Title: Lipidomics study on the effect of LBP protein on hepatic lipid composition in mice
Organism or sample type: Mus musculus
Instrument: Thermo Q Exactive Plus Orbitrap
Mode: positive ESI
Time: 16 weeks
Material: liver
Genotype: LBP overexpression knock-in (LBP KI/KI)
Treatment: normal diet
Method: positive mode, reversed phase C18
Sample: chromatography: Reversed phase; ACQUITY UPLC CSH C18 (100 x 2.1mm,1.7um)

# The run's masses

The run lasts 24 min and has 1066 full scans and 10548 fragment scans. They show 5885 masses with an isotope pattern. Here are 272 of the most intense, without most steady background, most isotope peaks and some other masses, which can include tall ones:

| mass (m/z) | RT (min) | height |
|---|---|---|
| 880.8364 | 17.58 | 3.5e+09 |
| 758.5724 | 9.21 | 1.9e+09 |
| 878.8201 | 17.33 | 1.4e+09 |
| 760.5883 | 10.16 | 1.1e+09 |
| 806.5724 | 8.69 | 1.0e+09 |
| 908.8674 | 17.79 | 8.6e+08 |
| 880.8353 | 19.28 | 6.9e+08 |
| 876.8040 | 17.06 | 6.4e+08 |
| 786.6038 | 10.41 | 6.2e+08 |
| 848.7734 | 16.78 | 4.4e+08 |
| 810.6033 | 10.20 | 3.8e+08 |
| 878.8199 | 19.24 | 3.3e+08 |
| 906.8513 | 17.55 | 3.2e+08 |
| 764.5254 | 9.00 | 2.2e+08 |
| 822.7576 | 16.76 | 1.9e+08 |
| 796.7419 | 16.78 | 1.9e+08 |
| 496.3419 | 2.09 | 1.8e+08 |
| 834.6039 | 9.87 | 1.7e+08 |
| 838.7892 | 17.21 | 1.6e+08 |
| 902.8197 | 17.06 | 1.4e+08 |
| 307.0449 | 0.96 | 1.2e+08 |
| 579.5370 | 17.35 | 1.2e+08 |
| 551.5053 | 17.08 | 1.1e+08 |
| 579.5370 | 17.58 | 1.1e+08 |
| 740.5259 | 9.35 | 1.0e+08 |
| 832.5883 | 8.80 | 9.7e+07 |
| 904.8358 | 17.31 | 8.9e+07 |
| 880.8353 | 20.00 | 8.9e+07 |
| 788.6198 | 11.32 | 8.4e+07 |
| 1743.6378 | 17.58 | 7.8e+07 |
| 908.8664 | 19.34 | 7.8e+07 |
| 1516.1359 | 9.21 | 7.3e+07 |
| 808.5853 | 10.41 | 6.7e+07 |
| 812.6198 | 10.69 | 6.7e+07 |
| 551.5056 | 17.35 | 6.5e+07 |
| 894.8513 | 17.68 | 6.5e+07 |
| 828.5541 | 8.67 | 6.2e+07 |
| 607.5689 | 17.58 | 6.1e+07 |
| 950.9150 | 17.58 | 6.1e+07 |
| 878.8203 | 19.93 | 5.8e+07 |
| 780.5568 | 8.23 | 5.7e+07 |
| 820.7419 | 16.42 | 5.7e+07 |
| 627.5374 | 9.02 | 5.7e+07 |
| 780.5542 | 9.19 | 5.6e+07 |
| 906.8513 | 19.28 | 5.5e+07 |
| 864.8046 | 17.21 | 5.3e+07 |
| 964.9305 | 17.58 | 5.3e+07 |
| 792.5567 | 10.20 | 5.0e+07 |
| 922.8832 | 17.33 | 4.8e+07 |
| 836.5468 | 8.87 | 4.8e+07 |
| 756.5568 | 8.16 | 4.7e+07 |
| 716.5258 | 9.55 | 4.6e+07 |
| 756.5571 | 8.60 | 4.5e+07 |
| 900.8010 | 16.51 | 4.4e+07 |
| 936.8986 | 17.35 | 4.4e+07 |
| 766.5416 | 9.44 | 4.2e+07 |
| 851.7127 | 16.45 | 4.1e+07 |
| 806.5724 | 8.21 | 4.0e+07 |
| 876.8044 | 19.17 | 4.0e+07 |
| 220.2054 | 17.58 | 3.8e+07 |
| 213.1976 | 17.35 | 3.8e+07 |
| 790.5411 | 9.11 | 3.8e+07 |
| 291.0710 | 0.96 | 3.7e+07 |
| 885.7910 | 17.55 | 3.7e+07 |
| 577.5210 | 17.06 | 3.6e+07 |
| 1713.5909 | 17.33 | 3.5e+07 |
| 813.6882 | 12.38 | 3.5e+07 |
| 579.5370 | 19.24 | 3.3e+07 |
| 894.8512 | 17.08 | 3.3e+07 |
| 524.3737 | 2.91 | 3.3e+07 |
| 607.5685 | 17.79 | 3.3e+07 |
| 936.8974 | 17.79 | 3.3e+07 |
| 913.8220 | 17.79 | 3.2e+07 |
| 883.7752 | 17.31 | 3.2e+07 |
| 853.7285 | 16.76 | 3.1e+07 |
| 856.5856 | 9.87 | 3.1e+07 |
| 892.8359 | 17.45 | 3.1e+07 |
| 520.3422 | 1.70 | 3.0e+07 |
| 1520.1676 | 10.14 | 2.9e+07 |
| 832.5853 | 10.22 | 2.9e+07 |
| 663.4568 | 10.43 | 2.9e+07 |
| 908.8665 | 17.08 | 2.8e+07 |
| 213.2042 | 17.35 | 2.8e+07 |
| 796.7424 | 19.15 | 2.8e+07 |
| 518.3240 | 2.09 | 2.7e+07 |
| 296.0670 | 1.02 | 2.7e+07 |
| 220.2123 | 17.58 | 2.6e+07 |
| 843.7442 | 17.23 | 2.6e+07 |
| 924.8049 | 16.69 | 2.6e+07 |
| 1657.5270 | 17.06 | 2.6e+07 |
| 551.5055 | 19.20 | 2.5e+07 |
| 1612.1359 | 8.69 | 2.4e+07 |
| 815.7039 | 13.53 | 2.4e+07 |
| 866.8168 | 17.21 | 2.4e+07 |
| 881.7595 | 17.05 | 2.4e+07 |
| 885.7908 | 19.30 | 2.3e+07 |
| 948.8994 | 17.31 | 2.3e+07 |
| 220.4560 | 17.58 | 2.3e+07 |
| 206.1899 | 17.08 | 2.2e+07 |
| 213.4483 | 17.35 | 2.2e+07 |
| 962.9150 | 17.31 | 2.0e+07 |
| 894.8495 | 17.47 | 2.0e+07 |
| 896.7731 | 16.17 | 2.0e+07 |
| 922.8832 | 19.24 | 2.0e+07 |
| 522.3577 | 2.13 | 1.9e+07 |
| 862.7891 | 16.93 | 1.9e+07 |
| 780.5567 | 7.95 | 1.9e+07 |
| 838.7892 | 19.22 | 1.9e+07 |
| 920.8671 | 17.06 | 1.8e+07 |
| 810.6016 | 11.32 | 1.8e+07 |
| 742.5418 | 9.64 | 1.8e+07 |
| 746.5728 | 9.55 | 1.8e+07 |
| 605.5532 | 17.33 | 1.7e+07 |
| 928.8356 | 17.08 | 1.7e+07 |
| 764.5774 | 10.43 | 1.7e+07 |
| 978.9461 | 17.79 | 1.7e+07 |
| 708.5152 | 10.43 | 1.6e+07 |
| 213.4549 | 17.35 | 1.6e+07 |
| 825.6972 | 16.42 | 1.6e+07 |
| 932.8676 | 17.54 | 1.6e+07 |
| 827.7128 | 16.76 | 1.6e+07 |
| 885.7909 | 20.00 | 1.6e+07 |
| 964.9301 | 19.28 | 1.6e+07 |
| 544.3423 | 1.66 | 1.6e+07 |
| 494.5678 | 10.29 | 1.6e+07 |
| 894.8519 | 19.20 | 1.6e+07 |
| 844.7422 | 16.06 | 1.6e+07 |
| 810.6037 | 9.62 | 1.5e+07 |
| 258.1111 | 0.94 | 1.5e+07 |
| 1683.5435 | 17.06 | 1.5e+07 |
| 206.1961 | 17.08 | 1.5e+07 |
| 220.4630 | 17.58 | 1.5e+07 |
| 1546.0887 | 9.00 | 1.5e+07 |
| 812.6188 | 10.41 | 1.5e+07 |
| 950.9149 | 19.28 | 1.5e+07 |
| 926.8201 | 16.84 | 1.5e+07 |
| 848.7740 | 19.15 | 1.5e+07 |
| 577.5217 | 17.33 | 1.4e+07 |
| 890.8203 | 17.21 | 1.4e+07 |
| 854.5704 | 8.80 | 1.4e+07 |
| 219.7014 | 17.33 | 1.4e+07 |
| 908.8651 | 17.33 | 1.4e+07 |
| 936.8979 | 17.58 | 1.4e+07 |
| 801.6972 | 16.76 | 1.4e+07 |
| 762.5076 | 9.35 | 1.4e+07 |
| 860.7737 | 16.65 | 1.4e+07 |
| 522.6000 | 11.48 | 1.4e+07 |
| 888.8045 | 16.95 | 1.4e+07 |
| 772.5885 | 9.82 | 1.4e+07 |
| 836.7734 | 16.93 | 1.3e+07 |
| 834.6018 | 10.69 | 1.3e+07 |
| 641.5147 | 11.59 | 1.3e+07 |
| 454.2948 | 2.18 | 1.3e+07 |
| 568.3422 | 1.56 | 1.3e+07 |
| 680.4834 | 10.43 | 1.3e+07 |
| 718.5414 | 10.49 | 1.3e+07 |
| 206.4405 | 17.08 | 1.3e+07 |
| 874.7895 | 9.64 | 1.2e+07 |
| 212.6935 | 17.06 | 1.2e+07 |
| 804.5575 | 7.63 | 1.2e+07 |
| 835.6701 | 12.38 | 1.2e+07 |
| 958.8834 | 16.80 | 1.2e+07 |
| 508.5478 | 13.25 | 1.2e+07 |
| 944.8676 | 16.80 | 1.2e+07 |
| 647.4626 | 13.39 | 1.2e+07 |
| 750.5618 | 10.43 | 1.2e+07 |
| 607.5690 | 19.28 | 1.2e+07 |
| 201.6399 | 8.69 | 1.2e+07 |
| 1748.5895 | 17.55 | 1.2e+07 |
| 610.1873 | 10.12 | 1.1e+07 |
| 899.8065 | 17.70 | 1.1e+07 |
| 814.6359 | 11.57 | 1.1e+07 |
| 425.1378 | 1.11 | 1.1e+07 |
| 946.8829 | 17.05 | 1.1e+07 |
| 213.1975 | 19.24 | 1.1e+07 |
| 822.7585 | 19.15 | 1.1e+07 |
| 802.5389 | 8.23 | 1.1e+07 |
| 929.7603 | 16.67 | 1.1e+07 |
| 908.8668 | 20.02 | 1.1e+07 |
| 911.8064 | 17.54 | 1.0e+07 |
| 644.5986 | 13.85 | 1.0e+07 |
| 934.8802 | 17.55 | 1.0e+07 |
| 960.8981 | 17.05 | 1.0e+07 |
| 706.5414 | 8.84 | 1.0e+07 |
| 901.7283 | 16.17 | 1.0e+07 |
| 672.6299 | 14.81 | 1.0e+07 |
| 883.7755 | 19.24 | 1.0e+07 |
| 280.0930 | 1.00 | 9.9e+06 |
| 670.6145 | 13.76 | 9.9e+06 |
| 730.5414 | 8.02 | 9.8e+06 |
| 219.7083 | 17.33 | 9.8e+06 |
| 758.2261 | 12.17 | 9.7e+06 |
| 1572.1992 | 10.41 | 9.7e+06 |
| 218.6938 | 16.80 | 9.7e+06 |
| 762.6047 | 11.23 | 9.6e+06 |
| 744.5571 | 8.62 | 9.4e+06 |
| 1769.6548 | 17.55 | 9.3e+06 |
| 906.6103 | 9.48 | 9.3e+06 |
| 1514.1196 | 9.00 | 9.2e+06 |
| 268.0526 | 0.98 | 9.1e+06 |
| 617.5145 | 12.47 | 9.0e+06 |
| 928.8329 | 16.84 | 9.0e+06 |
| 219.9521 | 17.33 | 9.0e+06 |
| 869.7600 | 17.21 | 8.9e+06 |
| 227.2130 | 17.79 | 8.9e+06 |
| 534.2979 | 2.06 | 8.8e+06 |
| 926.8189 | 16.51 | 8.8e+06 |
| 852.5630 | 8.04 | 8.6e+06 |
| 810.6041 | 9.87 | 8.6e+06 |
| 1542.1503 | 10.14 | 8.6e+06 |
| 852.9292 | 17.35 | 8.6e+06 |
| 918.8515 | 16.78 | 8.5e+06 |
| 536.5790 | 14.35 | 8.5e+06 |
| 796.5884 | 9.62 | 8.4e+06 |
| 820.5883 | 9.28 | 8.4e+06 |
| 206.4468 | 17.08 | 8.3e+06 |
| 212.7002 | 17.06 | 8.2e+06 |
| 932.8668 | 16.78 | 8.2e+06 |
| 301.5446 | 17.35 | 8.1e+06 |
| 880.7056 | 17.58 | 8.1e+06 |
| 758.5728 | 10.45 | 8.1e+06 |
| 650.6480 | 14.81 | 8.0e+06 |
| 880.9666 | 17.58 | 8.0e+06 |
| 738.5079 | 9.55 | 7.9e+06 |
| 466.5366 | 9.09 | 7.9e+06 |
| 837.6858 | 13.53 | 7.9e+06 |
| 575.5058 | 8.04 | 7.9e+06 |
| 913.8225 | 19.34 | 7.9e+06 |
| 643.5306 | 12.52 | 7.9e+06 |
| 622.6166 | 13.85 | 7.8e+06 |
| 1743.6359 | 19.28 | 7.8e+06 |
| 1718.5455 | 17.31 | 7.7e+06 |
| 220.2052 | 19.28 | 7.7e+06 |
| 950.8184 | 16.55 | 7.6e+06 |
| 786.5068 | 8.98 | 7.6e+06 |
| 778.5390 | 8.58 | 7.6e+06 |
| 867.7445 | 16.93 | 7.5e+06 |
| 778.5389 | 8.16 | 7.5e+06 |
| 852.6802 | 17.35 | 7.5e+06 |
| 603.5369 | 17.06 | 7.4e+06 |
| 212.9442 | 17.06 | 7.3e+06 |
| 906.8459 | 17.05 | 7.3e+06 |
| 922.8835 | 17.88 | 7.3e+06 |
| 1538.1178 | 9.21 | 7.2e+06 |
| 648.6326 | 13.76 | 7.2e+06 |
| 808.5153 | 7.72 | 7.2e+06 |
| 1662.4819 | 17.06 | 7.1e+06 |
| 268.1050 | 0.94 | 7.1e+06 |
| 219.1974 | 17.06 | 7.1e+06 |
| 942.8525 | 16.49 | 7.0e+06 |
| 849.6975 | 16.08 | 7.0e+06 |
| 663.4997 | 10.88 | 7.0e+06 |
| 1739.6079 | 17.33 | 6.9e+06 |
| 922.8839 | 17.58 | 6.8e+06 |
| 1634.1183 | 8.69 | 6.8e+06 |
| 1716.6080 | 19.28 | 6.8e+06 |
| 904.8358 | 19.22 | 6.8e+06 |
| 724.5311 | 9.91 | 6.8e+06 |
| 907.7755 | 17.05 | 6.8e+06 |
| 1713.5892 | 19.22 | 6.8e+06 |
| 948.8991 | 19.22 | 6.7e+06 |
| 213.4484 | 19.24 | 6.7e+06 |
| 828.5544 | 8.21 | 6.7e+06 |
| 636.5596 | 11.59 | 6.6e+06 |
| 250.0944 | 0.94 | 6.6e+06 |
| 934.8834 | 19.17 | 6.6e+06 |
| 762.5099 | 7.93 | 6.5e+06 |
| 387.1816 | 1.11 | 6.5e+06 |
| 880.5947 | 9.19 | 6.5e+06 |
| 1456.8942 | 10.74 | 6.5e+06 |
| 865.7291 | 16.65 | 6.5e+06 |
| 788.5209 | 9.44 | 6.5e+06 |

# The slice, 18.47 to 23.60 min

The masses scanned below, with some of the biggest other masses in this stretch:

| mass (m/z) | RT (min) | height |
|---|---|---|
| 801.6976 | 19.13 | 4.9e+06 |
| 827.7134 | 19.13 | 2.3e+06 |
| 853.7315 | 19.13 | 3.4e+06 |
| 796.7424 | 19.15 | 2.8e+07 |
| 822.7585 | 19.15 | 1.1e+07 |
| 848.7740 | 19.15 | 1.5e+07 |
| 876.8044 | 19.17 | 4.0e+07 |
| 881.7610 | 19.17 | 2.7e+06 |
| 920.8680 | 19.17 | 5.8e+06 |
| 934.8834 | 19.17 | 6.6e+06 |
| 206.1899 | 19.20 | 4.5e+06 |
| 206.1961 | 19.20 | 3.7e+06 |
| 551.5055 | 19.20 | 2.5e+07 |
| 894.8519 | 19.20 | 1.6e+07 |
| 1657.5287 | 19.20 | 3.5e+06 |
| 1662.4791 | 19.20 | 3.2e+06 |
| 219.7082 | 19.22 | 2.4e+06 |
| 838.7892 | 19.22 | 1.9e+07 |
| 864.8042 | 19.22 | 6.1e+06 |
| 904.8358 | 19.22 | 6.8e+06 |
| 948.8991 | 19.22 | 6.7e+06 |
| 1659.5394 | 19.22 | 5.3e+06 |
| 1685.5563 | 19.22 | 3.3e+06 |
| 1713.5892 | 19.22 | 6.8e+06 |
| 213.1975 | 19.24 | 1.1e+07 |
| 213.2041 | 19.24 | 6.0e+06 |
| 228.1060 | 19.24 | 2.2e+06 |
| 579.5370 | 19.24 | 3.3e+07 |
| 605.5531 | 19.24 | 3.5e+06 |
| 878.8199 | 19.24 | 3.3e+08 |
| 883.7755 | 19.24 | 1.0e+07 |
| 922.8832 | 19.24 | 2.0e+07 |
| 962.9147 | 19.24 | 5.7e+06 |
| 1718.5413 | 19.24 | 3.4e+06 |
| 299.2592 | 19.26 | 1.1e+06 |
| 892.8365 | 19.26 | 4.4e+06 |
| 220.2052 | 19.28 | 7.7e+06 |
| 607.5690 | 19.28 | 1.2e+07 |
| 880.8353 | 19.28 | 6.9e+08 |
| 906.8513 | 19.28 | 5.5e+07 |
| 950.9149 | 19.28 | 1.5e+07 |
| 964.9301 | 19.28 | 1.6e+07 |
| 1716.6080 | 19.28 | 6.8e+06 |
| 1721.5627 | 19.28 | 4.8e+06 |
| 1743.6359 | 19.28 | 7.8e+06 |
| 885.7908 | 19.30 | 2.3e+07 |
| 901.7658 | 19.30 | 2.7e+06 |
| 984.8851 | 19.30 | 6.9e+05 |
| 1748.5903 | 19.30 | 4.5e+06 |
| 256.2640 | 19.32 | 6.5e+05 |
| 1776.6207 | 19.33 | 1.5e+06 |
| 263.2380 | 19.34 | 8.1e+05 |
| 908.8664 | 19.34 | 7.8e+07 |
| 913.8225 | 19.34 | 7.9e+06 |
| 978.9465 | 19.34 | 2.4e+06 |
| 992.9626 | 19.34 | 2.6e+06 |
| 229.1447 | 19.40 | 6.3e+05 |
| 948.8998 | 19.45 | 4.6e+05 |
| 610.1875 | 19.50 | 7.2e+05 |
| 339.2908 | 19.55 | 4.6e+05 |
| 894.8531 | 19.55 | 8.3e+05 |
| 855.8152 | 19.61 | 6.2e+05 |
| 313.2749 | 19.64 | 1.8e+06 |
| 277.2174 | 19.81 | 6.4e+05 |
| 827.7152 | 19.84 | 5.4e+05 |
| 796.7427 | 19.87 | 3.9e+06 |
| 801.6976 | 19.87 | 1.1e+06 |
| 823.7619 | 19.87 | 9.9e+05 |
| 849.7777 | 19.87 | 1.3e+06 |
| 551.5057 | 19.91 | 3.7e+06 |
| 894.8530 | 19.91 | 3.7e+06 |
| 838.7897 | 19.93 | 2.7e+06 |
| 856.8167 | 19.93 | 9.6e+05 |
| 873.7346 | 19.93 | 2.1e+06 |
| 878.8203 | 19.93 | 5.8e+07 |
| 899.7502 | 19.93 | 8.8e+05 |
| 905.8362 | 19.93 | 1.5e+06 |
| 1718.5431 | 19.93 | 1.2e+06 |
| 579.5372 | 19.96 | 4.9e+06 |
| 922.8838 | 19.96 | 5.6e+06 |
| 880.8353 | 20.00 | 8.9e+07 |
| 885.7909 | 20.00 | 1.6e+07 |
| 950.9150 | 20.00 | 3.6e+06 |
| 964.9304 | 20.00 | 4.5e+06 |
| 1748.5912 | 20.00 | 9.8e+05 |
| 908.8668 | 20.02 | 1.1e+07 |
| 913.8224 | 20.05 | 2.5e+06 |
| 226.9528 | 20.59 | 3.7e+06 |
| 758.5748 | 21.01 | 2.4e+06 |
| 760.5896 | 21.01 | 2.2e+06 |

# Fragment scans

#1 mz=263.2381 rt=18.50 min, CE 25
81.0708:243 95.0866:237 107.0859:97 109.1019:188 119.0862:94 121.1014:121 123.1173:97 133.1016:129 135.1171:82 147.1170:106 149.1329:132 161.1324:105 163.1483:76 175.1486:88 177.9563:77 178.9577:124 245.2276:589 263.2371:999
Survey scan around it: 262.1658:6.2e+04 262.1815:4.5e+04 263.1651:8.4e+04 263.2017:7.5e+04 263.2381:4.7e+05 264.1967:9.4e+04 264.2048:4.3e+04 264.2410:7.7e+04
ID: Mass differences fit H2O to 245.2276. Formula candidates: C18H31O+, score 0.92. Under C18H31O+: assigned product ions: 245.2276 C18H29+, 175.1486 C13H19+, 149.1329 C11H17+, 135.1171 C10H15+, 133.1016 C10H13+, 123.1173 C9H15+, 121.1014 C9H13+, 119.0862 C9H11+, 109.1019 C8H13+, 107.0859 C8H11+, 95.0866 C7H11+, 81.0708 C6H9+.

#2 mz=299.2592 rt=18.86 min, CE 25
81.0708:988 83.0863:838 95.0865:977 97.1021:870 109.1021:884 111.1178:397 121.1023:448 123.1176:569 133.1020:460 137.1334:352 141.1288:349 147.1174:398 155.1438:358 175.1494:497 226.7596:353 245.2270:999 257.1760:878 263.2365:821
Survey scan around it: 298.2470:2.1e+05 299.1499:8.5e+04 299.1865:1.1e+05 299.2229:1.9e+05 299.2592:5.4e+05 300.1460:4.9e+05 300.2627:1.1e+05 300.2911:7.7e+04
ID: C18H35O3+; most likely C18H34O3 as [M+H]+. No structure assigned.
Ranked candidates for C18H34O3 [M+H]+:
  FA 18:1+1O, CCCCCCCCC1OC1CCCCCCCC(=O)O: 0.08
  10-Oxooctadecanoic acid, CCCCCCCCC(=O)CCCCCCCCC(=O)O: 0.05
  12-Oxooctadecanoic acid, CCCCCCC(=O)CCCCCCCCCCC(=O)O: 0.04
  not listed: 0.83
Annotated peaks:
  155.1438 C10H19O+
  147.1174 C11H15+
  141.1288 C9H17O+
  137.1334 C10H17+
  133.1020 C10H13+
  123.1176 C9H15+
  121.1023 C9H13+
  111.1178 C8H15+
  109.1021 C8H13+
  97.1021 C7H13+
  95.0865 C7H11+
  83.0863 C6H11+
  81.0708 C6H9+

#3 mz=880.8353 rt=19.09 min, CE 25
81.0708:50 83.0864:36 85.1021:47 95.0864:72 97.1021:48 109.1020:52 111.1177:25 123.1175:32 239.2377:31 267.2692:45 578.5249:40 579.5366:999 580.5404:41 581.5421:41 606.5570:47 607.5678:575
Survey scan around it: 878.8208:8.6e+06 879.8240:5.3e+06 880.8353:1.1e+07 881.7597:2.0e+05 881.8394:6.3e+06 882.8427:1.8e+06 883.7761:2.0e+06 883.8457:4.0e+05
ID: triacylglycerol; TG 52:0; C55H106O6; [M+NH4]+.
Annotated peaks:
  109.1020 C8H13+
  97.1021 C7H13+
  95.0864 C7H11+
  85.1021 C6H13+
  81.0708 C6H9+

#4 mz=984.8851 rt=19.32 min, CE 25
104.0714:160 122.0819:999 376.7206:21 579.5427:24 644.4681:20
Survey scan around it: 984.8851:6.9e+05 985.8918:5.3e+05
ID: By mass alone: 122.0819 C4H12NO3+, 104.0714 C4H10NO2+.

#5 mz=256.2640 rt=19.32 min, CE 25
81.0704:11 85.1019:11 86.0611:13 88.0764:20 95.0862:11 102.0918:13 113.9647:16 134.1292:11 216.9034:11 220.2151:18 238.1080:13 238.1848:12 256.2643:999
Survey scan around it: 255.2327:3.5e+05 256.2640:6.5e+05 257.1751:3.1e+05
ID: The ion is C16H34NO+.
Annotated peaks:
  256.2643 C16H34NO+ (precursor)
  102.0918 C5H12NO+
  95.0862 C7H11+
  88.0764 C4H10NO+
  86.0611 C4H8NO+
  85.1019 C6H13+
  81.0704 C6H9+

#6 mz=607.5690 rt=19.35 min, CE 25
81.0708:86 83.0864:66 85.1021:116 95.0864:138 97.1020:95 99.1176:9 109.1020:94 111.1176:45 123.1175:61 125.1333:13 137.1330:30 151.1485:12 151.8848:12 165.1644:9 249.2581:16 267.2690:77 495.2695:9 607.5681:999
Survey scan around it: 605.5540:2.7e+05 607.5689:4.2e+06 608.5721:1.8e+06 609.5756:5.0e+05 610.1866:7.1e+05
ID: The ion is C39H75O4+.
Annotated peaks:
  607.5681 C39H75O4+ (precursor)
  165.1644 C12H21+
  151.1485 C11H19+
  137.1330 C10H17+
  125.1333 C9H17+
  123.1175 C9H15+
  111.1176 C8H15+
  109.1020 C8H13+
  99.1176 C7H15+
  97.1020 C7H13+
  95.0864 C7H11+
  85.1021 C6H13+
  83.0864 C6H11+
  81.0708 C6H9+

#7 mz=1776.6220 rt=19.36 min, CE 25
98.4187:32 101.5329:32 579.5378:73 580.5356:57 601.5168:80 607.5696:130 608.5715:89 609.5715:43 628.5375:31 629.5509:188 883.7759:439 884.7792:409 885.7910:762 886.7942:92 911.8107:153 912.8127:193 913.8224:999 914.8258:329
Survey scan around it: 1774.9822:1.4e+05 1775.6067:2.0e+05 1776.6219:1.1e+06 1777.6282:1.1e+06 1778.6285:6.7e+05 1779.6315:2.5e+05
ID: Ion formula probably C112H216NaO12+. This ion alone may not settle the call. Some main peaks are unassigned, so the spectrum may be mixed.

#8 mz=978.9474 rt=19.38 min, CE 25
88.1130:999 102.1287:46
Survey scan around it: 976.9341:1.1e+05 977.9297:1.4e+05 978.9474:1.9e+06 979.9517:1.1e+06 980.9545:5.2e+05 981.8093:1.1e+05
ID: The ion is C62H124NO6+. Likely class: Glycerolipids.

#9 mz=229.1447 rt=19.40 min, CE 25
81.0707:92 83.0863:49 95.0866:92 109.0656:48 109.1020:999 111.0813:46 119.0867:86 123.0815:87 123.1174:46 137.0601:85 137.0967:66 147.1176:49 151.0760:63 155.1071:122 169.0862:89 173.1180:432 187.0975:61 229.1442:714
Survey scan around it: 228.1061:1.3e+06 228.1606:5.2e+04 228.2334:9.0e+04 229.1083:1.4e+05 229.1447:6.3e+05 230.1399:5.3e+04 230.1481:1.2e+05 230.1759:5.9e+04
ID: C12H21O4+; most likely C12H20O4 as [M+H]+. No structure assigned.
Annotated peaks:
  229.1442 C12H21O4+ (precursor)
  187.0975 C9H15O4+
  173.1180 C9H17O3+
  155.1071 C9H15O2+
  151.0760 C9H11O2+
  147.1176 C11H15+
  137.0967 C9H13O+
  123.1174 C9H15+
  123.0815 C8H11O+
  119.0867 C9H11+
  111.0813 C7H11O+
  109.1020 C8H13+
  109.0656 C7H9O+
  95.0866 C7H11+
  83.0863 C6H11+
  81.0707 C6H9+

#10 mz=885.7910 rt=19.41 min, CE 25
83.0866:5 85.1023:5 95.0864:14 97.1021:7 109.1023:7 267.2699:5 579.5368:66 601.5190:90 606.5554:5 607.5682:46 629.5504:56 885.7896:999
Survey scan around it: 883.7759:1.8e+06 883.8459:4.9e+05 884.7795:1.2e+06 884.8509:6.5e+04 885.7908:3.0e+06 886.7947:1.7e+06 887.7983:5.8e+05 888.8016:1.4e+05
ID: This mass peaks at the same time as that of scan 3, and the two masses fit one molecule, C55H106O6, as [M+NH4]+ there and [M+Na]+ here. From this scan alone: By mass alone: 109.1023 C8H13+, 97.1021 C7H13+, 95.0864 C7H11+, 85.1023 C6H13+, 83.0866 C6H11+.

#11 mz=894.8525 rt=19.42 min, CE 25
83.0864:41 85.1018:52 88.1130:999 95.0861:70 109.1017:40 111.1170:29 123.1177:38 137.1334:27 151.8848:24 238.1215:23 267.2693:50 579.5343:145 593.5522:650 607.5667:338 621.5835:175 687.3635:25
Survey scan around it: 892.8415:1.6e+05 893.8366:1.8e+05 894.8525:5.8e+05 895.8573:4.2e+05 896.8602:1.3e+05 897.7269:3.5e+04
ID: The ion is C56H112NO6+.

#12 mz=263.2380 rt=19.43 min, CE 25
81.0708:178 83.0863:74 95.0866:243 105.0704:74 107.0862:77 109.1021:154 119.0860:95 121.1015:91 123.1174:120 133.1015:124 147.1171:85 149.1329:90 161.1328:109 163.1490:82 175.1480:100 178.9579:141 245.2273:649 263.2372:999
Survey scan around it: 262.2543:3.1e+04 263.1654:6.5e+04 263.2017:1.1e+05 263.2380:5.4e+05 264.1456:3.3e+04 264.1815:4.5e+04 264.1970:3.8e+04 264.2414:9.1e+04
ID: Mass differences fit H2O to 245.2273. By mass alone: 163.1490 C12H19+, 123.1174 C9H15+, 121.1015 C9H13+, 119.0860 C9H11+, 109.1021 C8H13+, 107.0862 C8H11+, 105.0704 C8H9+, 95.0866 C7H11+, 83.0863 C6H11+, 81.0708 C6H9+.

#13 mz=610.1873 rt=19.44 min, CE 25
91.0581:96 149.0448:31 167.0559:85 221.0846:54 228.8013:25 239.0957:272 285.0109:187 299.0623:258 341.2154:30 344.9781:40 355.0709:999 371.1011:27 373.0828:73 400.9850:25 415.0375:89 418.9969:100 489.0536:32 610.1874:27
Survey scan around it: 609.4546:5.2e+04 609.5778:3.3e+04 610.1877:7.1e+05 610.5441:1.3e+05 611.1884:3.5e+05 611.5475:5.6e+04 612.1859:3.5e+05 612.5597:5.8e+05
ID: Reads as siloxane background ion.

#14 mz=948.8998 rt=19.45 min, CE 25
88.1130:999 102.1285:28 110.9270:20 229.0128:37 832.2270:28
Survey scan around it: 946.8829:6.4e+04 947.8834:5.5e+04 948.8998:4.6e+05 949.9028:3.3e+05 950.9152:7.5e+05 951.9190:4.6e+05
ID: Ion formula probably C60H118NO6+.

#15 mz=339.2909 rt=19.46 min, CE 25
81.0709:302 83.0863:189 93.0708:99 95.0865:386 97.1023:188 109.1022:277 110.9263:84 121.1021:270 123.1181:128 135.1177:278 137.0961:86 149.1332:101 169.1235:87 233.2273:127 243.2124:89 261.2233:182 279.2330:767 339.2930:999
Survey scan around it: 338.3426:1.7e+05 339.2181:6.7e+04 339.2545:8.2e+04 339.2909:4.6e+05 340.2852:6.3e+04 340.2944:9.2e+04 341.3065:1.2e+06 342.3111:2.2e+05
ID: The ion is C21H39O3+. May be an in-source fragment.
Annotated peaks:
  339.2930 C21H39O3+ (precursor)
  261.2233 C18H29O+
  243.2124 C18H27+
  233.2273 C17H29+
  169.1235 C10H17O2+
  149.1332 C11H17+
  135.1177 C10H15+
  123.1181 C9H15+
  121.1021 C9H13+
  109.1022 C8H13+
  97.1023 C7H13+
  95.0865 C7H11+
  93.0708 C7H9+
  83.0863 C6H11+
  81.0709 C6H9+

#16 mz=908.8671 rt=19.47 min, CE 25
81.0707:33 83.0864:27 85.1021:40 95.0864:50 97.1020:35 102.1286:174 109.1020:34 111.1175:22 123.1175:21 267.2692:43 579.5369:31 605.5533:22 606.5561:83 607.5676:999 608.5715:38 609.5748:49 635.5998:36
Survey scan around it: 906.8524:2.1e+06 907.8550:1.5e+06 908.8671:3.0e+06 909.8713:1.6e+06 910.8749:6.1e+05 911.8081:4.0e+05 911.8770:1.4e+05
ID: The ion is C57H114NO6+.

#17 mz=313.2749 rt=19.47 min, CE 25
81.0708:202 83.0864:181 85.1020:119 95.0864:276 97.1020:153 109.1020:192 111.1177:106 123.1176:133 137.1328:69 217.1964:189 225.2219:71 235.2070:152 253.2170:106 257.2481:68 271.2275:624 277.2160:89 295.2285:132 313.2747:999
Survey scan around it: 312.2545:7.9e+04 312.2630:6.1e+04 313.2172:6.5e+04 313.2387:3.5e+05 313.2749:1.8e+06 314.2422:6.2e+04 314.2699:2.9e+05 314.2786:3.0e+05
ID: The ion is C19H37O3+. May be an in-source fragment.
Annotated peaks:
  313.2747 C19H37O3+ (precursor)
  235.2070 C16H27O+
  217.1964 C16H25+
  137.1328 C10H17+
  123.1176 C9H15+
  111.1177 C8H15+
  109.1020 C8H13+
  97.1020 C7H13+
  95.0864 C7H11+
  85.1020 C6H13+
  83.0864 C6H11+
  81.0708 C6H9+

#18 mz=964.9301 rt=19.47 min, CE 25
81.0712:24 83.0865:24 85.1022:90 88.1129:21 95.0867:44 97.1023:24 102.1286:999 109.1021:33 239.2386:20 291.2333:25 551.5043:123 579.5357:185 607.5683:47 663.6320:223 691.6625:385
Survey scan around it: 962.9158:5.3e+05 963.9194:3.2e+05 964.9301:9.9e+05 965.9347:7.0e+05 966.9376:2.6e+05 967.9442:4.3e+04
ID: Formula only (level 4): ion C61H122NO6+; adduct uncertain.
Annotated peaks:
  663.6320 C43H83O4+
  102.1286 C6H16N+
  95.0867 C7H11+
  85.1022 C6H13+

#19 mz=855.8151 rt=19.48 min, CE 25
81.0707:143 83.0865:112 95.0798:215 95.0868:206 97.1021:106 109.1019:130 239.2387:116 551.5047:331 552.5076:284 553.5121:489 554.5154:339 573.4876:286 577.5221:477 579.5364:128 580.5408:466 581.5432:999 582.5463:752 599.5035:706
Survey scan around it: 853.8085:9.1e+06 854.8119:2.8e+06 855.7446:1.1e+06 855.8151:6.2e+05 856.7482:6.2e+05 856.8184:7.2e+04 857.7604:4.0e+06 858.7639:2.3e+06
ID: The ion is C52H107N2O6+. This ion alone may not settle the call. The spectrum may be mixed.

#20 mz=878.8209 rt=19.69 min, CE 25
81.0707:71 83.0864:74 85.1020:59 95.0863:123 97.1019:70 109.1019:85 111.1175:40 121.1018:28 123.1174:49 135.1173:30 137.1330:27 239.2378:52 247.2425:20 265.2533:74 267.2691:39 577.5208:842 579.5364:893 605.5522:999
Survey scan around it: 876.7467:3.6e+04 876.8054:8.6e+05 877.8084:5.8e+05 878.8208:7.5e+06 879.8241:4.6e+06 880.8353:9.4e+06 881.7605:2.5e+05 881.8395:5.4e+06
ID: Level 3: TG 52:1 | C55H104O6 | [M+NH4]+.
Annotated peaks:
  123.1174 C9H15+
  111.1175 C8H15+
  109.1019 C8H13+
  97.1019 C7H13+
  95.0863 C7H11+
  85.1020 C6H13+
  83.0864 C6H11+
  81.0707 C6H9+

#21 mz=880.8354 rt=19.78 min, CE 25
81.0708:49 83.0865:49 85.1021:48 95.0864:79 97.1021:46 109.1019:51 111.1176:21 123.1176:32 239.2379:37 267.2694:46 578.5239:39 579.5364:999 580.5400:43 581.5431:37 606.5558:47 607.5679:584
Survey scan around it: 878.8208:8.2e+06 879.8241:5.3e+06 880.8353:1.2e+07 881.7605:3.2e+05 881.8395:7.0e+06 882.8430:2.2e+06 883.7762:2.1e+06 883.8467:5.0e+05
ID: triacylglycerol; TG 52:0; C55H106O6; [M+NH4]+.
Annotated peaks:
  267.2694 C18H35O+
  109.1019 C8H13+
  97.1021 C7H13+
  95.0864 C7H11+
  85.1021 C6H13+
  83.0865 C6H11+
  81.0708 C6H9+

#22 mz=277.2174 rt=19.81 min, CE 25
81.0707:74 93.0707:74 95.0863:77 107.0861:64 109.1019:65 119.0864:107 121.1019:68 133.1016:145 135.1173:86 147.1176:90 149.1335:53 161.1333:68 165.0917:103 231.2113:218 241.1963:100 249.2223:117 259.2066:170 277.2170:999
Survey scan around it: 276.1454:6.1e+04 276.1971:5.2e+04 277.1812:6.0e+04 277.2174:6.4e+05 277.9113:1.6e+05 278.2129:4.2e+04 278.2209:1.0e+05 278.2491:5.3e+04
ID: The ion is C18H29O2+.
Annotated peaks:
  277.2170 C18H29O2+ (precursor)
  241.1963 C18H25+
  165.0917 C10H13O2+
  161.1333 C12H17+
  149.1335 C11H17+
  147.1176 C11H15+
  135.1173 C10H15+
  133.1016 C10H13+
  121.1019 C9H13+
  119.0864 C9H11+
  109.1019 C8H13+
  107.0861 C8H11+
  95.0863 C7H11+
  93.0707 C7H9+
  81.0707 C6H9+

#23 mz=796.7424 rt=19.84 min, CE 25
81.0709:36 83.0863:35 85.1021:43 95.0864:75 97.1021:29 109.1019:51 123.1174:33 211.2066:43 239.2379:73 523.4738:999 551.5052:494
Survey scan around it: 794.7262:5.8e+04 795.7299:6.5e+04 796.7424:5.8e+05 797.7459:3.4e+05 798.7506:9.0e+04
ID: Level 3: TG 46:0 | C49H94O6 | [M+NH4]+.
Annotated peaks:
  239.2379 C16H31O+
  211.2066 C14H27O+
  109.1019 C8H13+
  95.0864 C7H11+
  85.1021 C6H13+

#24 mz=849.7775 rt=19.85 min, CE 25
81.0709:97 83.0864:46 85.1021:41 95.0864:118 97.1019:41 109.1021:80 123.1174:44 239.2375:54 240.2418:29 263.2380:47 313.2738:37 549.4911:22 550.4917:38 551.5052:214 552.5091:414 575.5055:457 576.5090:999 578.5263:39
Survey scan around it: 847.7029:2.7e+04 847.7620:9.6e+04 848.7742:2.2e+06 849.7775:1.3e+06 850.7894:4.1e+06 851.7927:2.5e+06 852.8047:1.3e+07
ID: The ion is C53H102NO6+. The selected precursor is its M+1 isotope peak.

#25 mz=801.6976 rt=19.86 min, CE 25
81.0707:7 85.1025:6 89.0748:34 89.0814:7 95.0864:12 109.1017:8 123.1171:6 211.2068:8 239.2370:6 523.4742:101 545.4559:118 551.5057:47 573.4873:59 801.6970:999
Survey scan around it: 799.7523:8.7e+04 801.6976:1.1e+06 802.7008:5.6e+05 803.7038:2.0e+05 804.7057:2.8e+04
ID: Appears at about the same time as scan 23, and together they fit one molecule, C49H94O6, as [M+NH4]+ there and [M+Na]+ here. The ion is then C49H94NaO6+.

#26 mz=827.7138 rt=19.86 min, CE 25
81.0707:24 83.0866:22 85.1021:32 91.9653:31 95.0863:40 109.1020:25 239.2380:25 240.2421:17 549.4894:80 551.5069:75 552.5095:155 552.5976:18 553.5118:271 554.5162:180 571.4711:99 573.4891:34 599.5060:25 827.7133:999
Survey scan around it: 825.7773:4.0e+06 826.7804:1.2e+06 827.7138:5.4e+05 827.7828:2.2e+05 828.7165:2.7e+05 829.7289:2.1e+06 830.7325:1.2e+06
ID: The ion is C51H96NaO6+.

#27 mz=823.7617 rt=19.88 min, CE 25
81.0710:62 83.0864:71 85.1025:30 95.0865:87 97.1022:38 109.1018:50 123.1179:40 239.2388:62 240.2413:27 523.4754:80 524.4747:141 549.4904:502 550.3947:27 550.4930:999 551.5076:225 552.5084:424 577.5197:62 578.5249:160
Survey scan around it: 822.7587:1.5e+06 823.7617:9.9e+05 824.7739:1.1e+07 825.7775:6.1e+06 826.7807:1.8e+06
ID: The ion is C51H100NO6+. The selected precursor is its M+1 isotope peak.

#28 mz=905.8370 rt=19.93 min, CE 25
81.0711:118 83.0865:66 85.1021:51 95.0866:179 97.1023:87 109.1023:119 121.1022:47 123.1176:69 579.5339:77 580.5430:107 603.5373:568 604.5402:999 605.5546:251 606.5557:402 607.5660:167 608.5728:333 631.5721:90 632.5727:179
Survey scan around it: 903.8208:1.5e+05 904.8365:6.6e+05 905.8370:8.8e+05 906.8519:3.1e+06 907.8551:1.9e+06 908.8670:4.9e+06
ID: The ion is C57H110NO6+. The selected precursor is its M+1 isotope peak.

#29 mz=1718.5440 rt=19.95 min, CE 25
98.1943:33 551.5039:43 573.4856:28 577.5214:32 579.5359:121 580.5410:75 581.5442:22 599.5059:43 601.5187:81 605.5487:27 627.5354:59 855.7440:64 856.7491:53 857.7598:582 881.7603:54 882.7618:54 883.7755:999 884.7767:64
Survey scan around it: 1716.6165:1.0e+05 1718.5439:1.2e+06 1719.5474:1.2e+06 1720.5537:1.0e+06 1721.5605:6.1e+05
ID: Ion formula probably C110H205O12+. This ion alone may not settle the call. Some main peaks are unassigned, so the spectrum may be mixed.

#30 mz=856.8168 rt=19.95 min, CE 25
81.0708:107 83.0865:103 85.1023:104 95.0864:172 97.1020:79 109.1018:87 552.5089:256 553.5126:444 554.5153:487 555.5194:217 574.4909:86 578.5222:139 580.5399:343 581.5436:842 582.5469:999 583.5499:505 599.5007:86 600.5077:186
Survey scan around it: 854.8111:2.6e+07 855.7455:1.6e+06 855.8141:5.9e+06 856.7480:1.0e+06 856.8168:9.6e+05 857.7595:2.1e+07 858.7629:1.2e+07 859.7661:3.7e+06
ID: By mass alone: 109.1018 C8H13+, 97.1020 C7H13+, 95.0864 C7H11+, 85.1023 C6H13+, 83.0865 C6H11+, 81.0708 C6H9+. The spectrum may be mixed.

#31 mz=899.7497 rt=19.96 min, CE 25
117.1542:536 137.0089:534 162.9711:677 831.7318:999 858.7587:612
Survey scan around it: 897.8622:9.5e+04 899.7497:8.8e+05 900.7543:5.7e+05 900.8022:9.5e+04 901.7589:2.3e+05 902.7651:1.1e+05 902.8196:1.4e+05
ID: This mass peaks at the same time as that of scan 20, and together they fit one molecule, C55H104O6, as [M+NH4]+ there and [M+K]+ here. So this ion is probably C55H104KO6+.

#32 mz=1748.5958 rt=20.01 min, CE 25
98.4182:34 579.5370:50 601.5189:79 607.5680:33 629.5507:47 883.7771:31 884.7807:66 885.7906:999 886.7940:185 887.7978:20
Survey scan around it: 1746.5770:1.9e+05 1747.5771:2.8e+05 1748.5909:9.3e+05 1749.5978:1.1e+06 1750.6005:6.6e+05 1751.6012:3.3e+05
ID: This mass peaks at the same time as that of scan 21, and the two masses fit one molecule, C55H106O6, as [M+NH4]+ there and [2M+Na]+ here. The ion is then C110H212NaO12+.

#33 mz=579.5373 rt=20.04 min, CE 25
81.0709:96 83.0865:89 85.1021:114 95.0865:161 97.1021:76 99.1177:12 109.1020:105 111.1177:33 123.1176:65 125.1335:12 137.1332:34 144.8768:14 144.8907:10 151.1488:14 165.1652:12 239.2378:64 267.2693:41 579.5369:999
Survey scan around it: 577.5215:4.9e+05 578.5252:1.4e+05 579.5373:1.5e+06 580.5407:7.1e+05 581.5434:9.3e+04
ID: C37H71O4+; most likely C37H72O5 as [M+H-H2O]+. No structure assigned.
Annotated peaks:
  579.5369 C37H71O4+ (precursor)
  165.1652 C12H21+
  151.1488 C11H19+
  137.1332 C10H17+
  125.1335 C9H17+
  123.1176 C9H15+
  111.1177 C8H15+
  109.1020 C8H13+
  99.1177 C7H15+
  97.1021 C7H13+
  95.0865 C7H11+
  85.1021 C6H13+
  83.0865 C6H11+
  81.0709 C6H9+

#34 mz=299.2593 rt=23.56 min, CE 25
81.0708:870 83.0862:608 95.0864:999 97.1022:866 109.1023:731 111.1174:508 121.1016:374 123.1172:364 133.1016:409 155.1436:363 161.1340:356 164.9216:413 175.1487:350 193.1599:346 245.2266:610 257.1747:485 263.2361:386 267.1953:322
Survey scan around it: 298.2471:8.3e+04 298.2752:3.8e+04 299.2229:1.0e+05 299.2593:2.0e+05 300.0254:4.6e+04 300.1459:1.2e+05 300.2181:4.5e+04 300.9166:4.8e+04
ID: C18H35O3+; most likely C18H34O3 as [M+H]+. No structure assigned. The spectrum may be mixed.
Ranked candidates for C18H34O3 [M+H]+:
  FA 18:1+1O, CCCCCCCCC1OC1CCCCCCCC(=O)O: 0.07
  10-Oxooctadecanoic acid, CCCCCCCCC(=O)CCCCCCCCC(=O)O: 0.05
  12-Oxooctadecanoic acid, CCCCCCC(=O)CCCCCCCCCCC(=O)O: 0.04
  not listed: 0.84
Annotated peaks:
  161.1340 C12H17+
  155.1436 C10H19O+
  133.1016 C10H13+
  123.1172 C9H15+
  121.1016 C9H13+
  111.1174 C8H15+
  109.1023 C8H13+
  97.1022 C7H13+
  95.0864 C7H11+
  83.0862 C6H11+
  81.0708 C6H9+

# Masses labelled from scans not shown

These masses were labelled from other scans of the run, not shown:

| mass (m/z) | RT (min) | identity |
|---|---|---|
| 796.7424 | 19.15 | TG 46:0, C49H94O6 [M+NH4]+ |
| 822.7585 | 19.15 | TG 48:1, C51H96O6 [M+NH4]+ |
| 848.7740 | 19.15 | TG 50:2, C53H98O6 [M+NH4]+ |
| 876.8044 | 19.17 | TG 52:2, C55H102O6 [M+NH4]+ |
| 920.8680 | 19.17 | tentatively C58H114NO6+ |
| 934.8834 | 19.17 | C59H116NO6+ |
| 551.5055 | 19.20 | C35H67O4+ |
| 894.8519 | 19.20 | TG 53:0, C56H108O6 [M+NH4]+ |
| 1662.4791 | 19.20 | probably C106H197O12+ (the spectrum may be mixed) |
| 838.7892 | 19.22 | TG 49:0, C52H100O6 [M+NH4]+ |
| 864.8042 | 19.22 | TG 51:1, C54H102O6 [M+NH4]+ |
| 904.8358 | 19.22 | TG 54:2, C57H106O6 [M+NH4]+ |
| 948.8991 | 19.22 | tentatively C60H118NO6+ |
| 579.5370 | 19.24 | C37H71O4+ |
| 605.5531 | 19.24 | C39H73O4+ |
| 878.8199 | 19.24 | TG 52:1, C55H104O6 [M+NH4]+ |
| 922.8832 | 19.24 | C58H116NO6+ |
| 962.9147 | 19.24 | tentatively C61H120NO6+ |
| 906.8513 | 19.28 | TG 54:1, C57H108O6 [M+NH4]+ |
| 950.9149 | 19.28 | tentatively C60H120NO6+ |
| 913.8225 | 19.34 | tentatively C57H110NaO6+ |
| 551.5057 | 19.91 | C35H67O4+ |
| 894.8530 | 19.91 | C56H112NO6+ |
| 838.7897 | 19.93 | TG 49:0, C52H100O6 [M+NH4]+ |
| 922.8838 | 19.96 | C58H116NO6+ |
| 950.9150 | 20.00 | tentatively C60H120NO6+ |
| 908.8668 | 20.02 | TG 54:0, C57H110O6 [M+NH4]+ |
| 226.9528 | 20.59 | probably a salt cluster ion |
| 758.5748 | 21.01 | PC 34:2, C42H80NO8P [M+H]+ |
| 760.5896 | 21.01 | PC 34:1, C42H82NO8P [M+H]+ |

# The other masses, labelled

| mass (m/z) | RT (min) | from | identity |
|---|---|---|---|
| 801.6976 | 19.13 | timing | probably [M+Na]+ of the molecule that gives 796.7424 (TG 46:0) |
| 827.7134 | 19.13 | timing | probably [M+Na]+ of the molecule that gives 822.7585 (TG 48:1) |
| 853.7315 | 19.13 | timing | probably [M+Na]+ of the molecule that gives 848.7740 (TG 50:2) |
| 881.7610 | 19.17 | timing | probably [M+Na]+ of the molecule that gives 876.8044 (TG 52:2) |
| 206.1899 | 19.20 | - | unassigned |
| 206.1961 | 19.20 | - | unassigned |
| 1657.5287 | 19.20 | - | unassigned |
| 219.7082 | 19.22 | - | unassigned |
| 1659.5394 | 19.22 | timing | probably [2M+NH4]+ of the molecule that gives 838.7892 (TG 49:0) |
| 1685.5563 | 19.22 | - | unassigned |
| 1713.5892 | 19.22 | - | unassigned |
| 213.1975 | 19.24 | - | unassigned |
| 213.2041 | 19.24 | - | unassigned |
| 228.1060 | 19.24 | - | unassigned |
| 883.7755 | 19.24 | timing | probably [M+Na]+ of the molecule that gives 878.8199 (TG 52:1) |
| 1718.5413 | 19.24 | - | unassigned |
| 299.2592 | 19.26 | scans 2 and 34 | probably C18H34O3 [M+H]+ |
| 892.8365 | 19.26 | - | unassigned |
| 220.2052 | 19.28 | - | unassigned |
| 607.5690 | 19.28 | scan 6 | C39H75O4+ |
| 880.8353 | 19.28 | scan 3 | TG 52:0, C55H106O6 [M+NH4]+ |
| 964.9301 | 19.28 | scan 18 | C61H122NO6+ |
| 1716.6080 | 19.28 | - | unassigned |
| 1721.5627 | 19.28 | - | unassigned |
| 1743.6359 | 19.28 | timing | probably [2M+NH4]+ of the molecule that gives 880.8353 (TG 52:0) |
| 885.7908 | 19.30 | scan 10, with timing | probably [M+Na]+ of the molecule that gives 880.8353 (TG 52:0) |
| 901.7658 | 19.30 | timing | probably [M+K]+ of the molecule that gives 880.8353 (TG 52:0) |
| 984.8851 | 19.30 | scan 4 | unassigned |
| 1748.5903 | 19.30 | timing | probably [2M+Na]+ of the molecule that gives 880.8353 (TG 52:0) |
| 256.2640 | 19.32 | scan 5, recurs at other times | C16H34NO+ (perhaps background, or a peak's tail) |
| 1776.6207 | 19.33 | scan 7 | tentatively C112H216NaO12+ (the spectrum may be mixed) |
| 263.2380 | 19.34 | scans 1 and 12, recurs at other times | unassigned (perhaps background, or a peak's tail) |
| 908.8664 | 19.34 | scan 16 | probably C57H114NO6+ |
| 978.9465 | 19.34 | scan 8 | C62H124NO6+ |
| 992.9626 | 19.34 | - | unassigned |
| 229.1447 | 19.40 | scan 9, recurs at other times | probably C12H20O4 [M+H]+ (perhaps background, or a peak's tail) |
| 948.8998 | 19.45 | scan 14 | tentatively C60H118NO6+ |
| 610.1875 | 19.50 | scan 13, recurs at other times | probably a siloxane background ion (perhaps background, or a peak's tail) |
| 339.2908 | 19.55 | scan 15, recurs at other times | C21H39O3+ (perhaps background, or a peak's tail) |
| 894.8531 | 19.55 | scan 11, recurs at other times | probably C56H112NO6+ (perhaps background, or a peak's tail) |
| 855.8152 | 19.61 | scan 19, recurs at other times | probably C52H107N2O6+ (the spectrum may be mixed) (perhaps background, or a peak's tail) |
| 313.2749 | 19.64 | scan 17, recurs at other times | C19H37O3+ (perhaps background, or a peak's tail) |
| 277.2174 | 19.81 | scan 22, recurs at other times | C18H29O2+ (perhaps background, or a peak's tail) |
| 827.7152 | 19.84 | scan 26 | probably C51H96NaO6+ |
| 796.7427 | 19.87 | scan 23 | TG 46:0, C49H94O6 [M+NH4]+ |
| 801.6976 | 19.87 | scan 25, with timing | probably [M+Na]+ of the molecule that gives 796.7427 (TG 46:0) |
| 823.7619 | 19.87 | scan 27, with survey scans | probably an isotope peak of 822.7585 |
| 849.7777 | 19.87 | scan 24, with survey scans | probably an isotope peak of 848.7743 |
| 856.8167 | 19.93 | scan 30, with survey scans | probably an isotope peak of 852.8046 |
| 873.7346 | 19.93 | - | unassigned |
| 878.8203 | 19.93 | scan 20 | TG 52:1, C55H104O6 [M+NH4]+ |
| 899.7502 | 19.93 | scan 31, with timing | probably [M+K]+ of the molecule that gives 878.8203 (TG 52:1) |
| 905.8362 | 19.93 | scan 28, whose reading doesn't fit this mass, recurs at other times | unassigned (perhaps background, or a peak's tail) |
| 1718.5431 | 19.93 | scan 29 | tentatively C110H205O12+ (the spectrum may be mixed) |
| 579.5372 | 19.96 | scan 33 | probably C37H72O5 [M+H-H2O]+ |
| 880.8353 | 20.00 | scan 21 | TG 52:0, C55H106O6 [M+NH4]+ |
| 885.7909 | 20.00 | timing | probably [M+Na]+ of the molecule that gives 880.8353 (TG 52:0) |
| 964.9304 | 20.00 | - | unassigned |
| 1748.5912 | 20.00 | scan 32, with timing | probably [2M+Na]+ of the molecule that gives 880.8353 (TG 52:0) |
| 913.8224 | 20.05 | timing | probably [M+Na]+ of the molecule that gives 908.8668 (TG 54:0) |

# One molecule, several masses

- At 19.15 min, 2 masses probably come from one molecule, TG 46:0 (C49H94O6): 796.7424 [M+NH4]+ and 801.6976 [M+Na]+.
- At 19.15 min, 2 masses probably come from one molecule, TG 50:2 (C53H98O6): 848.7740 [M+NH4]+ and 853.7315 [M+Na]+.
- At 19.15 min, 2 masses probably come from one molecule, TG 48:1 (C51H96O6): 822.7585 [M+NH4]+ and 827.7134 [M+Na]+.
- At 19.17 min, 2 masses probably come from one molecule, TG 52:2 (C55H102O6): 876.8044 [M+NH4]+ and 881.7610 [M+Na]+.
- At 19.22 min, 2 masses probably come from one molecule, TG 49:0 (C52H100O6): 838.7892 [M+NH4]+ and 1659.5394 [2M+NH4]+.
- At 19.24 min, 2 masses probably come from one molecule, TG 52:1 (C55H104O6): 878.8199 [M+NH4]+ and 883.7755 [M+Na]+.
- At 19.28 min, 5 masses probably come from one molecule, TG 52:0 (C55H106O6): 880.8353 [M+NH4]+, 885.7908 [M+Na]+, 901.7658 [M+K]+, 1748.5903 [2M+Na]+ and 1743.6359 [2M+NH4]+.
- At 19.87 min, 2 masses probably come from one molecule, TG 46:0 (C49H94O6): 796.7427 [M+NH4]+ and 801.6976 [M+Na]+.
- At 19.93 min, 2 masses probably come from one molecule, TG 52:1 (C55H104O6): 878.8203 [M+NH4]+ and 899.7502 [M+K]+.
- At 20.00 min, 3 masses probably come from one molecule, TG 52:0 (C55H106O6): 880.8353 [M+NH4]+, 885.7909 [M+Na]+ and 1748.5912 [2M+Na]+.
- At 20.02 min, 2 masses probably come from one molecule, TG 54:0 (C57H110O6): 908.8668 [M+NH4]+ and 913.8224 [M+Na]+.